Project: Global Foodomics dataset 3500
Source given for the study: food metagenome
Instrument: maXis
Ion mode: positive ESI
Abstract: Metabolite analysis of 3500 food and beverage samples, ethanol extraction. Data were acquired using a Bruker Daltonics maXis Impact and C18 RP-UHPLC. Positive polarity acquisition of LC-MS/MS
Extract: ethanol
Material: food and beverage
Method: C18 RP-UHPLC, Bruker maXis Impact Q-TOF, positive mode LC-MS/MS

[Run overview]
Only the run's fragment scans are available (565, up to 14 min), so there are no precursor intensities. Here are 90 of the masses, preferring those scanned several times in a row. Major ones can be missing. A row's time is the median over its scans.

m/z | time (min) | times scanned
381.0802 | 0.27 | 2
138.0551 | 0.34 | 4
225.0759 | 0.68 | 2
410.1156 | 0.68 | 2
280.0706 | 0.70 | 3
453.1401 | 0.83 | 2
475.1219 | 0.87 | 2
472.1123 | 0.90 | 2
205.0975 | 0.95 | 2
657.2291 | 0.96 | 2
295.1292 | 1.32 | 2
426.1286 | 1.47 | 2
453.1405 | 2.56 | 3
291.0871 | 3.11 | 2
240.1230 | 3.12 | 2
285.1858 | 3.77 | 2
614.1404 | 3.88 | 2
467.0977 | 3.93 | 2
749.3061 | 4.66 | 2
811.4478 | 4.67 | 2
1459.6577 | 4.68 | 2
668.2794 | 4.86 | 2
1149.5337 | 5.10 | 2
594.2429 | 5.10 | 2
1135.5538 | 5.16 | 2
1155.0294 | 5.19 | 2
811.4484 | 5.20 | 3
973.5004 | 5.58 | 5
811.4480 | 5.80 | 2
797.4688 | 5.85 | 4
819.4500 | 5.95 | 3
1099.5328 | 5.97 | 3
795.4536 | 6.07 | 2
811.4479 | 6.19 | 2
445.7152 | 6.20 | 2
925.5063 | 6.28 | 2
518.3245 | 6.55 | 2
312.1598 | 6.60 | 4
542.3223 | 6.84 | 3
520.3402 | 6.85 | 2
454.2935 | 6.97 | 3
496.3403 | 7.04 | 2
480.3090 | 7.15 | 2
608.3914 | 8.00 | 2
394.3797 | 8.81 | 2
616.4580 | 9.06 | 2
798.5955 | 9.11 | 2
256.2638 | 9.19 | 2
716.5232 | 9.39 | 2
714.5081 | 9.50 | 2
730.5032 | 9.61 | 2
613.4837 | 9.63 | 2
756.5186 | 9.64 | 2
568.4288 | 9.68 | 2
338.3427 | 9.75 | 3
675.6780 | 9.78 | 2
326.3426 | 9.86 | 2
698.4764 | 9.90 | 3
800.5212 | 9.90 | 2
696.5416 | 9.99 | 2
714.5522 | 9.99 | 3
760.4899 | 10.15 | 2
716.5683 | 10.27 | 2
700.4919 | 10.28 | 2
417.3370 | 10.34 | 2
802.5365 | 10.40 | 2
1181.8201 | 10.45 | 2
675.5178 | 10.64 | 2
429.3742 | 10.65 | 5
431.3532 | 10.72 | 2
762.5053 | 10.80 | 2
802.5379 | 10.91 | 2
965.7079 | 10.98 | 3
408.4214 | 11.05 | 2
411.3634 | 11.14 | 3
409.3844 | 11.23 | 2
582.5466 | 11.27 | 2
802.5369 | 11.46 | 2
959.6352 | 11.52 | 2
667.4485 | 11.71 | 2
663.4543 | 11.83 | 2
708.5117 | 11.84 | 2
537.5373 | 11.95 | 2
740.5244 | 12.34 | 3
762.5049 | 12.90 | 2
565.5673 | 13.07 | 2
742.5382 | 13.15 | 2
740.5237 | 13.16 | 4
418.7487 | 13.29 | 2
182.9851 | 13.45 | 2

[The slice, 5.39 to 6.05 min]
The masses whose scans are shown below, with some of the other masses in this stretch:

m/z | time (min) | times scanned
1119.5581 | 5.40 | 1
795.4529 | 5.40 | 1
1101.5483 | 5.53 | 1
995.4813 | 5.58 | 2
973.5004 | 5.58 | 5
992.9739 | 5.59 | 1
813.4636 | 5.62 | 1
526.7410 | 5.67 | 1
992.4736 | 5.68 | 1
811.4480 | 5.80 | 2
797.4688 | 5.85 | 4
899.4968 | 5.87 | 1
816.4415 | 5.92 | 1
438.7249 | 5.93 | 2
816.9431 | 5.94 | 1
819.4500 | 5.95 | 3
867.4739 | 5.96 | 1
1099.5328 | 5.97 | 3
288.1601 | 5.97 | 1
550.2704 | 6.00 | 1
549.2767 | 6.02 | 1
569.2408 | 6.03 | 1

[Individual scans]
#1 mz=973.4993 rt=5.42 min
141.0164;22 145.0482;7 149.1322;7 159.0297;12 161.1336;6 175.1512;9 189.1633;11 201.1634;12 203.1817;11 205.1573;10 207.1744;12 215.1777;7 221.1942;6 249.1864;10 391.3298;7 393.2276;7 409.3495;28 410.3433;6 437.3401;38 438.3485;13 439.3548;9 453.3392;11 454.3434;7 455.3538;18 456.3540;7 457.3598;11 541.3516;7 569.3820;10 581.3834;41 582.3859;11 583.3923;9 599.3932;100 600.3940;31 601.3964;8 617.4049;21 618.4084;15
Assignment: C48H77O20+; most likely C48H76O20 as [M+H]+. No structure assigned. A better scan would help confirm this. (p = 0.89).
Fragment ions: 149.1322: C11H17+; 159.0297: C6H7O5+; 161.1336: C12H17+; 189.1633: C14H21+; 201.1634: C15H21+; 207.1744: C14H23O+; 393.2276: C22H33O6+; 437.3401: C30H45O2+; 438.3485: C30H46O2+•; 455.3538: C30H47O3+; 541.3516: C33H49O6+; 569.3820: C35H53O6+; 581.3834: C36H53O6+; 599.3932: C36H55O7+; 617.4049: C36H57O8+

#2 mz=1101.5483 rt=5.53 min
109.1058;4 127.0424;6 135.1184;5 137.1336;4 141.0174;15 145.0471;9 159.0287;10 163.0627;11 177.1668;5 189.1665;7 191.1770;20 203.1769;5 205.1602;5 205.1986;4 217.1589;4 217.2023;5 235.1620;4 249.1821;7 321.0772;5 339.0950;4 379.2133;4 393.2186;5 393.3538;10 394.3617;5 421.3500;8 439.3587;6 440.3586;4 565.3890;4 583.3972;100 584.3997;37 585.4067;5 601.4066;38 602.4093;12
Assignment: Tentative composition C54H85O23+. A better scan would help confirm this. Some main peaks are unassigned, so the spectrum may be mixed.

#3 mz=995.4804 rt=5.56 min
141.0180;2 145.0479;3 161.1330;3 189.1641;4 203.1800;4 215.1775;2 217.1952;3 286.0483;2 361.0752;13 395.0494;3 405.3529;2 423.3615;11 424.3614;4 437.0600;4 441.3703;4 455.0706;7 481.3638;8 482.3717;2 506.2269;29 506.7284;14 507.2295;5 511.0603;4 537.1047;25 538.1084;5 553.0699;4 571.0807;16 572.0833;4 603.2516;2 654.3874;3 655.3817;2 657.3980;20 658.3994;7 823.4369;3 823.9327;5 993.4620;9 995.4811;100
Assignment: Appears at about the same time as scan 1, and together they fit one molecule, C48H76O20, as [M+H]+ there and [M+Na]+ here. That would make the ion C48H76NaO20+.
Fragment ions: 141.0180: C6H5O4+; 145.0479: C4H10NaO4+; 161.1330: C12H17+; 189.1641: C14H21+; 203.1800: C15H23+; 217.1952: C16H25+; 361.0752: C12H18NaO11+; 405.3529: C30H45+; 441.3703: C28H50NaO2+; 481.3638: C30H50NaO3+; 506.2269: C28H35NaO7+•; 553.0699: C19H21O19+; 571.0807: C19H23O20+; 603.2516: C24H43O17+; 655.3817: C36H56NaO9+; 995.4811: C48H76NaO20+ (precursor)

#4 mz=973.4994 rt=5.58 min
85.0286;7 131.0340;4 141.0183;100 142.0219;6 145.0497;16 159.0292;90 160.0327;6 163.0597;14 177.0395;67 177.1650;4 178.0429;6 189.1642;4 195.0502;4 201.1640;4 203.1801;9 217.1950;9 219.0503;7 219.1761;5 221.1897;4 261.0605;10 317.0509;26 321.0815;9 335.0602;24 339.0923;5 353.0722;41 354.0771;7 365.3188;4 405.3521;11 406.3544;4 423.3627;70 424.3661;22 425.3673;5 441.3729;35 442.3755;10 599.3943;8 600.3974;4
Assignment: C48H77O20+; most likely C48H76O20 as [M+H]+. No structure assigned. (p = 0.99).
Fragment ions: 85.0286: C4H5O2+; 131.0340: C5H7O4+; 141.0183: C6H5O4+; 145.0497: C6H9O4+; 159.0292: C6H7O5+; 163.0597: C6H11O5+; 177.0395: C6H9O6+; 189.1642: C14H21+; 201.1640: C15H21+; 203.1801: C15H23+; 217.1950: C16H25+; 219.0503: C8H11O7+; 221.1897: C15H25O+; 261.0605: C10H13O8+; 317.0509: C12H13O10+; 321.0815: C12H17O10+; 335.0602: C12H15O11+; 339.0923: C12H19O11+; 353.0722: C12H17O12+; 405.3521: C30H45+; 423.3627: C30H47O+; 441.3729: C30H49O2+; 599.3943: C36H55O7+

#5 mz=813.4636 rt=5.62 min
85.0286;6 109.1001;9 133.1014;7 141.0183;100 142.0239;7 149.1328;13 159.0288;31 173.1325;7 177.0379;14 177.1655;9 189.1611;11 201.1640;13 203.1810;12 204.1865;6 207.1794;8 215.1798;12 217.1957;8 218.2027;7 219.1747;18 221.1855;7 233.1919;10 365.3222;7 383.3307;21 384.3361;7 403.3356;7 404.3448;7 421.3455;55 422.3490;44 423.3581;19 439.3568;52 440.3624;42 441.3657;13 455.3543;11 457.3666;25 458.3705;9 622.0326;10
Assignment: Tentatively Kudzusaponin SA1, CC1(C)CC2C3=CCC4C5(C)CCC(OC6OC(C(=O)O)C(O)C(O)C6OC6OC(CO)C(O)C(O)C6O)C(C)(CO)C5CCC4(C)C3(C)CCC2(C)C(O)C1O or a related isomer (C42H68O15, [M+H]+). (p = 0.52).
Fragment ions: 85.0286: C4H5O2+; 133.1014: C10H13+; 141.0183: C6H5O4+; 149.1328: C11H17+; 159.0288: C6H7O5+; 173.1325: C13H17+; 201.1640: C15H21+; 215.1798: C16H23+; 217.1957: C16H25+; 219.1747: C15H23O+; 365.3222: C27H41+; 383.3307: C27H43O+; 403.3356: C30H43+; 421.3455: C30H45O+; 439.3568: C30H47O2+; 455.3543: C30H47O3+; 457.3666: C30H49O3+
Candidates for C42H68O15 [M+H]+, with the chance of each: Kudzusaponin SA1, CC1(C)CC2C3=CCC4C5(C)CCC(OC6OC(C(=O)O)C(O)C(O)C6OC6OC(CO)C(O)C(O)C6O)C(C)(CO)C5CCC4(C)C3(C)CCC2(C)C(O)C1O 35%; CC1(CO)CCC2(CO)C(O)CC3(C)C(=CCC4C5(C)CCC(OC6OC(C(=O)O)C(O)C(OC7OC(CO)C(O)C(O)C7O)C6O)C(C)(C)C5CCC43C)C2C1 4%; CC1(CO)CC(O)C2(C)CCC3(C)C(=CCC4C5(C)CCC(OC6OC(C(=O)O)C(O)C(O)C6OC6OC(CO)C(O)C(O)C6O)C(C)(CO)C5CCC43C)C2C1 4%; other 57%

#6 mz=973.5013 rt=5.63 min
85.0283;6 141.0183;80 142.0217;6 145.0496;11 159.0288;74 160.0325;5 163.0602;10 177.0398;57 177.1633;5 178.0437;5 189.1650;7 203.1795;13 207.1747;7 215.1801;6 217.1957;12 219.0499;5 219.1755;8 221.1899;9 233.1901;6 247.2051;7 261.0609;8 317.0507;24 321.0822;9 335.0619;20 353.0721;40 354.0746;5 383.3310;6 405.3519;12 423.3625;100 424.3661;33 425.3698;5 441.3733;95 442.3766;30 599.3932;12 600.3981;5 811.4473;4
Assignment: C48H77O20+; most likely C48H76O20 as [M+H]+. No structure assigned. (p = 0.99).
Fragment ions: 85.0283: C4H5O2+; 141.0183: C6H5O4+; 145.0496: C6H9O4+; 159.0288: C6H7O5+; 163.0602: C6H11O5+; 177.0398: C6H9O6+; 177.1633: C13H21+; 203.1795: C15H23+; 207.1747: C14H23O+; 215.1801: C16H23+; 217.1957: C16H25+; 219.0499: C8H11O7+; 219.1755: C15H23O+; 221.1899: C15H25O+; 233.1901: C16H25O+; 247.2051: C17H27O+; 261.0609: C10H13O8+; 317.0507: C12H13O10+; 321.0822: C12H17O10+; 335.0619: C12H15O11+; 353.0721: C12H17O12+; 383.3310: C27H43O+; 405.3519: C30H45+; 423.3625: C30H47O+; 441.3733: C30H49O2+; 599.3932: C36H55O7+; 811.4473: C42H67O15+

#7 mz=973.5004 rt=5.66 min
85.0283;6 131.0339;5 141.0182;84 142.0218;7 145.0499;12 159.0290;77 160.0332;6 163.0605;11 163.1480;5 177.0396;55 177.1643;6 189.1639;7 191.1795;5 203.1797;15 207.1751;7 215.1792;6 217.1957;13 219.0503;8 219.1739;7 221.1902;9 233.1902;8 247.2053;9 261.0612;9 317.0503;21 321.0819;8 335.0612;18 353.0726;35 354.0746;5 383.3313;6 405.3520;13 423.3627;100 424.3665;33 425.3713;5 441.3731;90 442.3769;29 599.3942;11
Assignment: C48H77O20+; most likely C48H76O20 as [M+H]+. No structure assigned. (p = 0.99).
Fragment ions: 85.0283: C4H5O2+; 131.0339: C5H7O4+; 141.0182: C6H5O4+; 145.0499: C6H9O4+; 159.0290: C6H7O5+; 163.0605: C6H11O5+; 163.1480: C12H19+; 177.0396: C6H9O6+; 177.1643: C13H21+; 189.1639: C14H21+; 191.1795: C14H23+; 203.1797: C15H23+; 207.1751: C14H23O+; 215.1792: C16H23+; 217.1957: C16H25+; 219.0503: C8H11O7+; 219.1739: C15H23O+; 221.1902: C15H25O+; 233.1902: C16H25O+; 247.2053: C17H27O+; 261.0612: C10H13O8+; 317.0503: C12H13O10+; 321.0819: C12H17O10+; 335.0612: C12H15O11+; 353.0726: C12H17O12+; 383.3313: C27H43O+; 405.3520: C30H45+; 423.3627: C30H47O+; 441.3731: C30H49O2+; 599.3942: C36H55O7+

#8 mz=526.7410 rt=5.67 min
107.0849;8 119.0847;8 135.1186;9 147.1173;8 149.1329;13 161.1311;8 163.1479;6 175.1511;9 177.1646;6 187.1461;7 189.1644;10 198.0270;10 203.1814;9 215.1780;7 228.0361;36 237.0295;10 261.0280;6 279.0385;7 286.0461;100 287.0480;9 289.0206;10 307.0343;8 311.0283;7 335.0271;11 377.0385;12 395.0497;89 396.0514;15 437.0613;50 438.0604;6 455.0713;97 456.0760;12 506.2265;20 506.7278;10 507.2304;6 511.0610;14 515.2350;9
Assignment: By mass alone: 163.1479 C12H19+, 149.1329 C11H17+, 147.1173 C11H15+, 107.0849 C8H11+.

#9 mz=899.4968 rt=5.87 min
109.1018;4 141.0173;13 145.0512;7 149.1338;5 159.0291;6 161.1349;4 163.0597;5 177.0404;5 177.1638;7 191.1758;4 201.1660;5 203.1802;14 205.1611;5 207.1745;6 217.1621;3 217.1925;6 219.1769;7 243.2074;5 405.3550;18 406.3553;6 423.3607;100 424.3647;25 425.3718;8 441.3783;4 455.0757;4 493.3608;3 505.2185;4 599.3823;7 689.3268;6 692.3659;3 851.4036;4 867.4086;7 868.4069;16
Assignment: By mass alone: 159.0291 C6H7O5+, 145.0512 C7H5N4+.

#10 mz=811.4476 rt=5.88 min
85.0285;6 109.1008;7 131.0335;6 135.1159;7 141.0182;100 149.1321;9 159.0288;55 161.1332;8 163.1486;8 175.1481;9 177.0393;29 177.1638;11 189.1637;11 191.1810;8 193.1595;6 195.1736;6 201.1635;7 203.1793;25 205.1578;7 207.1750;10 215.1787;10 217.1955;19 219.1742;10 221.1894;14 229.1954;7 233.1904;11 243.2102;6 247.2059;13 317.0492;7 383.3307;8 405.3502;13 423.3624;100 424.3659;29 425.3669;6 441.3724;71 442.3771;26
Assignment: Likely CC1(C)CC(O)C2(C)CCC3(C)C(=CCC4C5(C)CCC(OC6OC(C(=O)O)C(O)C(O)C6OC6OC(C(=O)O)C(O)C(O)C6O)C(C)(CO)C5CCC43C)C2C1 or a close isomer (C42H66O15, [M+H]+). (p = 0.81).
Fragment ions: 85.0285: C4H5O2+; 109.1008: C8H13+; 131.0335: C5H7O4+; 141.0182: C6H5O4+; 149.1321: C11H17+; 159.0288: C6H7O5+; 161.1332: C12H17+; 163.1486: C12H19+; 175.1481: C13H19+; 177.0393: C6H9O6+; 177.1638: C13H21+; 189.1637: C14H21+; 193.1595: C13H21O+; 195.1736: C13H23O+; 201.1635: C15H21+; 203.1793: C15H23+; 207.1750: C14H23O+; 215.1787: C16H23+; 217.1955: C16H25+; 219.1742: C15H23O+; 221.1894: C15H25O+; 229.1954: C17H25+; 233.1904: C16H25O+; 243.2102: C18H27+; 247.2059: C17H27O+; 383.3307: C27H43O+; 405.3502: C30H45+; 423.3624: C30H47O+; 441.3724: C30H49O2+

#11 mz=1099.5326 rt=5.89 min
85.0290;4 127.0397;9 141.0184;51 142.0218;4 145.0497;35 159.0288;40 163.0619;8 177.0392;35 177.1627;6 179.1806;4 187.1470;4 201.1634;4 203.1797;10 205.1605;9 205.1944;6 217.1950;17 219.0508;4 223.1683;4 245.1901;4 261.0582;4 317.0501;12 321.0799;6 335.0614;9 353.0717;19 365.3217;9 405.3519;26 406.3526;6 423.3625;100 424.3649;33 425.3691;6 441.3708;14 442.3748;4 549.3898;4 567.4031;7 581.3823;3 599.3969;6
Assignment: C54H83O23+; most likely C54H82O23 as [M+H]+. No structure assigned. (p = 0.86). Likely class: Prenol lipids.
Fragment ions: 85.0290: C4H5O2+; 127.0397: C6H7O3+; 141.0184: C6H5O4+; 145.0497: C6H9O4+; 159.0288: C6H7O5+; 177.0392: C6H9O6+; 201.1634: C15H21+; 203.1797: C15H23+; 205.1944: C15H25+; 217.1950: C16H25+; 317.0501: C12H13O10+; 335.0614: C12H15O11+; 353.0717: C12H17O12+; 365.3217: C27H41+; 405.3519: C30H45+; 423.3625: C30H47O+
Candidates for C54H82O23 [M+H]+, with the chance of each: AzII, CC1=C(O)C(=O)CC(OC2CC(C)(C)CC3C4=CCC5C6(C)CCC(OC7OC(C(=O)O)C(O)C(O)C7OC7OC(C(=O)O)C(O)C(O)C7OC7OC(CO)C(O)C(O)C7O)C(C)(CO)C6CCC5(C)C4(C)CCC23C)O1 47%; other 53%

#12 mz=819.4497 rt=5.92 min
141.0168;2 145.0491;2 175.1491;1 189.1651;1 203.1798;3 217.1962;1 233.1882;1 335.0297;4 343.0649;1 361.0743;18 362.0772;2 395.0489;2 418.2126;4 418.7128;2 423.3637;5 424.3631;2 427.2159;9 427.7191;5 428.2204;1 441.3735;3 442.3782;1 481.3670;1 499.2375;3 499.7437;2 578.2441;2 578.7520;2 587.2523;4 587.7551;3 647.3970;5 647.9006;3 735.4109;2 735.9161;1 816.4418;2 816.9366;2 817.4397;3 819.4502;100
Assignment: Tentatively Soyasaponin III, CC1(C)CC(O)C2(C)CCC3(C)C(=CCC4C5(C)CCC(OC6OC(C(=O)O)C(O)C(O)C6OC6OC(CO)C(O)C(O)C6O)C(C)(CO)C5CCC43C)C2C1 or a related isomer (C42H68O14, [M+Na]+).

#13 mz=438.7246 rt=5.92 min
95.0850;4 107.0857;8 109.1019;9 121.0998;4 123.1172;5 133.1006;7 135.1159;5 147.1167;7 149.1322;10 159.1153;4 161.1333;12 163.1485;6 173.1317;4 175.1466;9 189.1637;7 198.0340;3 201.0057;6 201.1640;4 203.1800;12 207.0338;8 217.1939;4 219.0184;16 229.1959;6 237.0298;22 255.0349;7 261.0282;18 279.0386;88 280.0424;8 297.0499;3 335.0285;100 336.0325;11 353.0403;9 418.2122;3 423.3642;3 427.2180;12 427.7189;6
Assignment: By mass alone: 163.1485 C12H19+, 161.1333 C12H17+, 149.1322 C11H17+, 147.1167 C11H15+, 109.1019 C8H13+, 107.0857 C8H11+.

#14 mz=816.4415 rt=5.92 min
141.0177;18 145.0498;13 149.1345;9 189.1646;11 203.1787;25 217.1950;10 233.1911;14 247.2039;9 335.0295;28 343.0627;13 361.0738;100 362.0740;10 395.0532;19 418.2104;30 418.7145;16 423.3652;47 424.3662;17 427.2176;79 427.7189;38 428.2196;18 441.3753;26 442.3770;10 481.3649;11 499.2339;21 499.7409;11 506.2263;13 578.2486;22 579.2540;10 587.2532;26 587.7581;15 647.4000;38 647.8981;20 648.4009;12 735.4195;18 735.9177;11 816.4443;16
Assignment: By mass alone: 145.0498 C6H9O4+.

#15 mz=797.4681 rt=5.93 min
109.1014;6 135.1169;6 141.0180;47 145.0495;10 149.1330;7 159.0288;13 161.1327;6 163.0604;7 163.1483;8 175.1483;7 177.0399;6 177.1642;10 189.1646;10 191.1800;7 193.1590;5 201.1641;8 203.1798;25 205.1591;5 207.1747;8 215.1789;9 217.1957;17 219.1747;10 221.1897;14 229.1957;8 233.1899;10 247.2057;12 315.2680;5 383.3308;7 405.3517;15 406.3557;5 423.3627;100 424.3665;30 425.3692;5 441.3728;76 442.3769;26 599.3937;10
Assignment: Tentatively Soyasaponin III, CC1(C)CC(O)C2(C)CCC3(C)C(=CCC4C5(C)CCC(OC6OC(C(=O)O)C(O)C(O)C6OC6OC(CO)C(O)C(O)C6O)C(C)(CO)C5CCC43C)C2C1 or a related isomer (C42H68O14, [M+H]+). (p = 0.69). Likely class: Prenol lipids.
Fragment ions: 109.1014: C8H13+; 135.1169: C10H15+; 141.0180: C6H5O4+; 145.0495: C6H9O4+; 149.1330: C11H17+; 159.0288: C6H7O5+; 161.1327: C12H17+; 163.0604: C6H11O5+; 163.1483: C12H19+; 175.1483: C13H19+; 177.0399: C6H9O6+; 177.1642: C13H21+; 189.1646: C14H21+; 191.1800: C14H23+; 193.1590: C13H21O+; 201.1641: C15H21+; 203.1798: C15H23+; 205.1591: C14H21O+; 207.1747: C14H23O+; 215.1789: C16H23+; 217.1957: C16H25+; 219.1747: C15H23O+; 221.1897: C15H25O+; 229.1957: C17H25+; 233.1899: C16H25O+; 247.2057: C17H27O+; 315.2680: C22H35O+; 383.3308: C27H43O+; 405.3517: C30H45+; 423.3627: C30H47O+; 441.3728: C30H49O2+; 599.3937: C36H55O7+

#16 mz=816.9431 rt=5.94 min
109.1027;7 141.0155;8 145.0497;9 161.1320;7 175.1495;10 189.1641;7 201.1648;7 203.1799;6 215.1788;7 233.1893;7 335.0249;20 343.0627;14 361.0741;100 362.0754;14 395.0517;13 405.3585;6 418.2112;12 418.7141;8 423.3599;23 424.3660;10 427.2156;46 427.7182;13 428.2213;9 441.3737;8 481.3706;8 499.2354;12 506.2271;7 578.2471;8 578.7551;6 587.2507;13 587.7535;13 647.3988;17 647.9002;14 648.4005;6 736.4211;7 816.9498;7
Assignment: By mass alone: 161.1320 C12H17+, 145.0497 C6H9O4+.

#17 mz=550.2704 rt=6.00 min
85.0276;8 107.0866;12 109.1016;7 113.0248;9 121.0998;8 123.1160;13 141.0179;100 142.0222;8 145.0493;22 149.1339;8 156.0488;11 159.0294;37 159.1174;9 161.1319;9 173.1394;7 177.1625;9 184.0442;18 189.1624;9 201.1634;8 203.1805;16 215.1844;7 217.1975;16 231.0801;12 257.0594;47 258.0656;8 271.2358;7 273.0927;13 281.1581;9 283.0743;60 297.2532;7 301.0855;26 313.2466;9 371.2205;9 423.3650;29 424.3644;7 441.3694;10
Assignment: By mass alone: 173.1394 C7H17N4O+, 159.1174 C12H15+, 109.1016 C8H13+.

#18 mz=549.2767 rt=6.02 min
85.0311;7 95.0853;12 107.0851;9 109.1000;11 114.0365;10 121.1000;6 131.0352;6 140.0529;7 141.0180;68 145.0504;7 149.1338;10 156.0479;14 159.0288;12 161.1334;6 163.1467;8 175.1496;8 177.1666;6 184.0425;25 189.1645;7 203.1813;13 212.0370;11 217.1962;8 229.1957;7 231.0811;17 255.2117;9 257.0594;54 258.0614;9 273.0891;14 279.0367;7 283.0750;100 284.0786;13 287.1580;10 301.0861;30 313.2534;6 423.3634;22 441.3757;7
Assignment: By mass alone: 107.0851 C8H11+, 95.0853 C7H11+.

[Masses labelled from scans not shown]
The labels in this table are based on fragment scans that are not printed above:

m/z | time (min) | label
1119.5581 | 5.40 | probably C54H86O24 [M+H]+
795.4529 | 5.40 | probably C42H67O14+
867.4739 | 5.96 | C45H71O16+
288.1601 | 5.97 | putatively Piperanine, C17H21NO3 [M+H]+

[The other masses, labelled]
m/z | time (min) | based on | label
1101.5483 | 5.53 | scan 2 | tentatively C54H85O23+ (the spectrum may be mixed)
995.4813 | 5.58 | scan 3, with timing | probably [M+Na]+ of the molecule that gives 973.5004 (C48H76O20)
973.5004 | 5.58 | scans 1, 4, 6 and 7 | probably C48H76O20 [M+H]+
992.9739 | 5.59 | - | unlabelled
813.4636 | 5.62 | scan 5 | tentatively Kudzusaponin SA1 or an isomer, C42H68O15 [M+H]+
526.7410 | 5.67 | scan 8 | unlabelled
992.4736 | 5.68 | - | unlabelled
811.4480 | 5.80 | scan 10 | likely CC1(C)CC(O)C2(C)CCC3(C)C(=CCC4C5(C)CCC(OC6OC(C(=O)O)C(O)C(O)C6OC6OC(C(=O)O)C(O)C(O)C6O)C(C)(CO)C5CCC43C)C2C1 or an isomer, C42H66O15 [M+H]+
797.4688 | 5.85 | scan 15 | tentatively Soyasaponin III or an isomer, C42H68O14 [M+H]+
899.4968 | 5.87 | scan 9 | unlabelled
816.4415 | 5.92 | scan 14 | unlabelled
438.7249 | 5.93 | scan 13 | unlabelled
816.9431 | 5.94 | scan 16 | unlabelled
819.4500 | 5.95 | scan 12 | tentatively Soyasaponin III or an isomer, C42H68O14 [M+Na]+
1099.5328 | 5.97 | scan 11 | probably C54H82O23 [M+H]+
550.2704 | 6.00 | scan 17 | unlabelled
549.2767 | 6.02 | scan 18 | unlabelled
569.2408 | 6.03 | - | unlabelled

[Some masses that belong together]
- At 5.58 min, 2 masses probably come from one molecule, C48H76O20: 973.5004 [M+H]+ and 995.4813 [M+Na]+.